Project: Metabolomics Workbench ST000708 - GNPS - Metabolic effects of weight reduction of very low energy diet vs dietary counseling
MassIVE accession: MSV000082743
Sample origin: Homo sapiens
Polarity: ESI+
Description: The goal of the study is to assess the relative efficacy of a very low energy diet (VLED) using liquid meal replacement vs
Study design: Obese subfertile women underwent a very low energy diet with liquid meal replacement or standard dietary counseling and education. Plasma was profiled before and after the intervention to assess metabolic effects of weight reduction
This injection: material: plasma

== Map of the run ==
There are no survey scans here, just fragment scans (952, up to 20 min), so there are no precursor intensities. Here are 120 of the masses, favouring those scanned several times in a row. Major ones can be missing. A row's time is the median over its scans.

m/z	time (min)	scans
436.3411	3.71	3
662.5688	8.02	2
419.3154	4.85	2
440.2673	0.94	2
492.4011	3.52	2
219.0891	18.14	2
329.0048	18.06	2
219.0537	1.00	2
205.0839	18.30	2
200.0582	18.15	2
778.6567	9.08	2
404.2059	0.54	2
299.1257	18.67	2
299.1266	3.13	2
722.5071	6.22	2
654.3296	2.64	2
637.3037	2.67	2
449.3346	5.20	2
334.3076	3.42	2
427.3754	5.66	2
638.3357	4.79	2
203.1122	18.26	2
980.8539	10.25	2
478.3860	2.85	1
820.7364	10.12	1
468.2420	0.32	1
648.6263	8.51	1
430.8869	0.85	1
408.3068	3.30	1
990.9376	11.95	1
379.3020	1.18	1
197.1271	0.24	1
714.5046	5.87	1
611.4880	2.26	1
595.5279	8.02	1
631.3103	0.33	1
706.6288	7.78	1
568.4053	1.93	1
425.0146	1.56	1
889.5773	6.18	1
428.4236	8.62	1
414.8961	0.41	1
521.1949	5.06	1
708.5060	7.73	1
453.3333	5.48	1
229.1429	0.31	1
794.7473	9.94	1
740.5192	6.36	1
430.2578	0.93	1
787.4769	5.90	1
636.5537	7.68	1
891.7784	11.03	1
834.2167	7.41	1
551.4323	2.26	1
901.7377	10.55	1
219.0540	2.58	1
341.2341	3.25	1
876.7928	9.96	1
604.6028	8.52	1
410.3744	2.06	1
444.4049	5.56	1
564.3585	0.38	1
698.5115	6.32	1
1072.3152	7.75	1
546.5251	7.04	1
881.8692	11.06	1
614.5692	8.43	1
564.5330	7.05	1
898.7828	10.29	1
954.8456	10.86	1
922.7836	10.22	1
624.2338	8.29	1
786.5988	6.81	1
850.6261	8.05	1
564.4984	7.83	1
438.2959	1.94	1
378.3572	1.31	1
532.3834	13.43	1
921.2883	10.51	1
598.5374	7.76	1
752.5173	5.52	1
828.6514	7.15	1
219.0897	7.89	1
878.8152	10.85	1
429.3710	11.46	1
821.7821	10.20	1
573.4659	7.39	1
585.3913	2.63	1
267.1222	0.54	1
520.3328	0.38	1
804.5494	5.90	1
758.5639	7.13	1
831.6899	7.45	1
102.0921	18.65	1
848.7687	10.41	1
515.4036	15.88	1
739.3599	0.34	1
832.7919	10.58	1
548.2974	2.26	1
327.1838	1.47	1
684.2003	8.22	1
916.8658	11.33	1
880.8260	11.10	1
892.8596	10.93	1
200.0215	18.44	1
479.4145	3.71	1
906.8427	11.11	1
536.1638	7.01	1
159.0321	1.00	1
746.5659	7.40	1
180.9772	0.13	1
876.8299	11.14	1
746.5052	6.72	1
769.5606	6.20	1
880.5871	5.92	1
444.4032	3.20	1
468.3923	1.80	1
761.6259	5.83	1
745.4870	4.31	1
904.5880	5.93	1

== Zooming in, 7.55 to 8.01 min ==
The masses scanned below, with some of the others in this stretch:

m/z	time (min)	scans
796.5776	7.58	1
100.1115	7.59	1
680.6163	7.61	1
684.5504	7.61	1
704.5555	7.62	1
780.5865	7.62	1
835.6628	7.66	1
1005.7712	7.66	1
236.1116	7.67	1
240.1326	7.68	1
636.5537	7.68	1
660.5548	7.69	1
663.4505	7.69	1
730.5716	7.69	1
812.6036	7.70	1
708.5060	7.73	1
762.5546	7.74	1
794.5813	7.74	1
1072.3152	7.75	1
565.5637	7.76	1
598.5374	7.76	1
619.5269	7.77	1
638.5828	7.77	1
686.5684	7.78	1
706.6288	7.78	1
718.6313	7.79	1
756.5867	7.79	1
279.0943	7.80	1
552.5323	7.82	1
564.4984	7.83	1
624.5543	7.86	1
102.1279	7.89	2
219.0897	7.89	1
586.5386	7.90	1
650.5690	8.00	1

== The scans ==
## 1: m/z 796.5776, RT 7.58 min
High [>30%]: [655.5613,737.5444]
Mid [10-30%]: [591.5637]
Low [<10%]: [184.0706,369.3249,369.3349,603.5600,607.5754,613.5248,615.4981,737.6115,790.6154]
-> phosphatidylethanolamine; PE 40:4; C45H82NO8P; [M+H]+. Only the total of carbons and double bonds is known.
Annotated peaks: 737.5444 C43H78O7P+ (loss of C2H5NO) | 655.5613 C43H75O4+ | 615.4981 C39H67O5+

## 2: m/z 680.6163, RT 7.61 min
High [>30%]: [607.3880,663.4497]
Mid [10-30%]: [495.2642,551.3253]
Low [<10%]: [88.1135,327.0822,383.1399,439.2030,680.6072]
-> Tentative composition C42H82NO5+. The call may need more than this one scan. Much of the strong signal is not assigned to this ion.

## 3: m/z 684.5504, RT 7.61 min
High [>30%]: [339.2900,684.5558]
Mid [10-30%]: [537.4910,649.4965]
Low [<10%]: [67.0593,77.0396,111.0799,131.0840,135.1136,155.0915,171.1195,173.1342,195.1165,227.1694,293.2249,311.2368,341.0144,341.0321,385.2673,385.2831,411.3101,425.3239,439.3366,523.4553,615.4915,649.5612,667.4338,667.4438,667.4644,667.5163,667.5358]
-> Tentative composition C43H74NO5+.
Annotated peaks: 684.5558 C43H74NO5+ precursor | 537.4910 C37H63NO+• | 425.3239 C25H45O5+ | 339.2900 C21H39O3+ | 311.2368 C22H31O+

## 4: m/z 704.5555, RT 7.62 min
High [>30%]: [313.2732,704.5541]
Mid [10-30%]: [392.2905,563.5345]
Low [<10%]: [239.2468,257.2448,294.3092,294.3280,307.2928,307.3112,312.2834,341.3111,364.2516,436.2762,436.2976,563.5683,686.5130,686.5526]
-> [M+H]+ of PE O-34:1, C39H78NO7P. A better scan would help confirm this. (p = 0.93).
Annotated peaks: 704.5541 C39H79NO7P+ precursor | 392.2905 C20H43NO4P+ | 313.2732 C19H37O3+

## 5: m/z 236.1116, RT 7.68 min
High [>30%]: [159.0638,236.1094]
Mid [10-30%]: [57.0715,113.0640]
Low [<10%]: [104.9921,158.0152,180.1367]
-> [M+NH4]+ of C9H14O6; probably triacetin, CC(=O)OCC(COC(C)=O)OC(C)=O or a near isomer. (p = 0.78).
Annotated peaks: 236.1094 C9H18NO6+ precursor | 159.0638 C7H11O4+ (loss of C2H7NO2)
Ranked candidates for C9H14O6 [M+NH4]+: triacetin, CC(=O)OCC(COC(C)=O)OC(C)=O (39%) | something else (61%)

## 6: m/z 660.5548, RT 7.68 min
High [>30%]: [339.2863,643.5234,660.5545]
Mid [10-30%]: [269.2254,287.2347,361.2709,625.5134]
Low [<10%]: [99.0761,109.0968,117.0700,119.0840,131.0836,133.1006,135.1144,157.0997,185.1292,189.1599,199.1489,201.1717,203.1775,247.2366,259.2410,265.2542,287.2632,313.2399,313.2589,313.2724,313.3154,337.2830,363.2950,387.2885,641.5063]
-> Tentative composition C39H75NNaO5+. Another ion of the same compound would help confirm this. (p = 0.74).
Annotated peaks: 660.5545 C39H75NNaO5+ precursor | 643.5234 C39H72NaO5+ (loss of NH3) | 339.2863 C19H40NaO3+ | 313.2724 C19H37O3+ | 269.2254 C20H29+

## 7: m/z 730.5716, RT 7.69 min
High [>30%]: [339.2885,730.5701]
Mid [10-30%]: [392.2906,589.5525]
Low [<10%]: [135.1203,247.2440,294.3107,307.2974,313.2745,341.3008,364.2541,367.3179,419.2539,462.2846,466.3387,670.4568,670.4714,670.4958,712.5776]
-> Tentatively the lipid PE O-36:2 (C41H80NO7P, [M+H]+). (p = 0.54).
Annotated peaks: 730.5701 C41H81NO7P+ precursor | 589.5525 C39H73O3+ | 392.2906 C20H43NO4P+ | 367.3179 C23H43O3+ | 339.2885 C21H39O3+ | 307.2974 C21H39O+

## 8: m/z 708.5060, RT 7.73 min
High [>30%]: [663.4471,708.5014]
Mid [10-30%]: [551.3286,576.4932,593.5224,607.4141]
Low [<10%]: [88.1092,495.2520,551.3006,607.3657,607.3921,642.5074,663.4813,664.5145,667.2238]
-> Neutral losses: CO2 to 664.5145, C2H7N to 663.4471.

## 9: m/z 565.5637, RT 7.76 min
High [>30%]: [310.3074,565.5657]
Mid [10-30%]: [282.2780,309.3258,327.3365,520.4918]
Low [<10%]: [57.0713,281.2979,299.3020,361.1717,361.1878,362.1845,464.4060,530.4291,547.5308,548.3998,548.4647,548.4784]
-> Tentative composition C36H73N2O2+.

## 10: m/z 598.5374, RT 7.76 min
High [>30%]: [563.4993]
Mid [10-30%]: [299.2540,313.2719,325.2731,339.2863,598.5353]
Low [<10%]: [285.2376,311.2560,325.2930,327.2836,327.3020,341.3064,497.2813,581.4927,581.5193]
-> diacylglycerol; DG 33:1; C36H68O5; [M+NH4]+.
Annotated peaks: 598.5353 C36H72NO5+ precursor | 563.4993 C36H67O4+ (loss of H2O + NH3) | 325.2731 C20H37O3+ | 313.2719 C19H37O3+ | 311.2560 C19H35O3+

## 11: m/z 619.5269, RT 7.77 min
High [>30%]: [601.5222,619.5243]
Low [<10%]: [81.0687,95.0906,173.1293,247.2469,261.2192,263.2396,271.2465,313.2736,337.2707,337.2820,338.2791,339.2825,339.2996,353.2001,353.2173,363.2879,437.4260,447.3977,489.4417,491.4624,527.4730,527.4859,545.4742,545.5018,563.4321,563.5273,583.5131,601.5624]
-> Tentative composition C39H71O5+.

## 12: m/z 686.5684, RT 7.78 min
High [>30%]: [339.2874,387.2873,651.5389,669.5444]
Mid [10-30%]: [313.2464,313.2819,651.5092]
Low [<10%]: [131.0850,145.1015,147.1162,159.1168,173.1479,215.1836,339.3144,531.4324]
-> Likely formula C43H72O5 ([M+NH4]+, ion C43H76NO5+). (p = 0.96). Likely class: Glycerolipids.
Annotated peaks: 669.5444 C43H73O5+ (loss of NH3) | 387.2873 C25H39O3+ | 339.2874 C21H39O3+ | 159.1168 C12H15+ | 147.1162 C11H15+ | 145.1015 C11H13+

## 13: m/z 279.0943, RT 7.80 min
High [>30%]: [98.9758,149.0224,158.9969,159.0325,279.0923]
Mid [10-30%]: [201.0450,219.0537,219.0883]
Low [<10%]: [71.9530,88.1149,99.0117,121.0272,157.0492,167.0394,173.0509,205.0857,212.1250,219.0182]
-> Ion formula C18H16OP+; adduct and structure open. Much of the strong signal is not assigned to this ion.

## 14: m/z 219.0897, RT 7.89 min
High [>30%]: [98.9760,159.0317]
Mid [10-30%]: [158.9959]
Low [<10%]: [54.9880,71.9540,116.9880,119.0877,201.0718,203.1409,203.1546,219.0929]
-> Likely metal adduct ion. (p = 0.71)

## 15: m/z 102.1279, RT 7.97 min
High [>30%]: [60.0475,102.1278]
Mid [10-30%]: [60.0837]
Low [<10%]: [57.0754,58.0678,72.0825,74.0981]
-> Tentative composition C6H16N+.

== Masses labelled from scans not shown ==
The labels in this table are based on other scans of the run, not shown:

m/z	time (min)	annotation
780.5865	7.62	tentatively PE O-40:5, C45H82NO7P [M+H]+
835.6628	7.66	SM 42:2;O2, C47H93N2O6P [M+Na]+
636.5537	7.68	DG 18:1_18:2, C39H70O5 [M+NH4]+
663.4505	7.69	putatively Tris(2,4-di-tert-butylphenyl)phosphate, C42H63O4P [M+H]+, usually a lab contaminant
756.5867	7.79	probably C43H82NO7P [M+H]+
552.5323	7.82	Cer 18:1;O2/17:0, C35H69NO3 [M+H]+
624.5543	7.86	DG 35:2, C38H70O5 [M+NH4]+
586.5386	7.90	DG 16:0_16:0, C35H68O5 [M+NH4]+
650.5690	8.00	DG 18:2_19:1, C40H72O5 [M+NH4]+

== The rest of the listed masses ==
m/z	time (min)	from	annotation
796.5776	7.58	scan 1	PE 40:4, C45H82NO8P [M+H]+
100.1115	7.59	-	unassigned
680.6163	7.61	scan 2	tentatively C42H82NO5+ (the spectrum may be mixed)
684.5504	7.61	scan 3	tentatively C43H74NO5+
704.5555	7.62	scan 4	likely PE O-34:1, C39H78NO7P [M+H]+
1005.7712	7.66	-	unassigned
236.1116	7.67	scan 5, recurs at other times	likely triacetin or an isomer, C9H14O6 [M+NH4]+ (perhaps background, or a peak's tail)
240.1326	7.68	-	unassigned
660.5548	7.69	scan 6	tentatively C39H75NNaO5+
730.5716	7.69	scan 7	tentatively PE O-36:2, C41H80NO7P [M+H]+
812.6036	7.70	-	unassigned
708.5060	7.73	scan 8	unassigned
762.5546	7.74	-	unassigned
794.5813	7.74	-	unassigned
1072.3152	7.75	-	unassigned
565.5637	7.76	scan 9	tentatively C36H73N2O2+
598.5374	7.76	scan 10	DG 33:1, C36H68O5 [M+NH4]+
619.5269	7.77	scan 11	tentatively C39H71O5+
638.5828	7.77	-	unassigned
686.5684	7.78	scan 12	probably C43H72O5 [M+NH4]+
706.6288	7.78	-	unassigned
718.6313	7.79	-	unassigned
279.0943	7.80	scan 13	probably C18H16OP+ (the spectrum may be mixed)
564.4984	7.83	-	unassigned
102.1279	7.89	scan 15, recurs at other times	tentatively C6H16N+ (perhaps background, or a peak's tail)
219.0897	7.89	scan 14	probably a metal adduct ion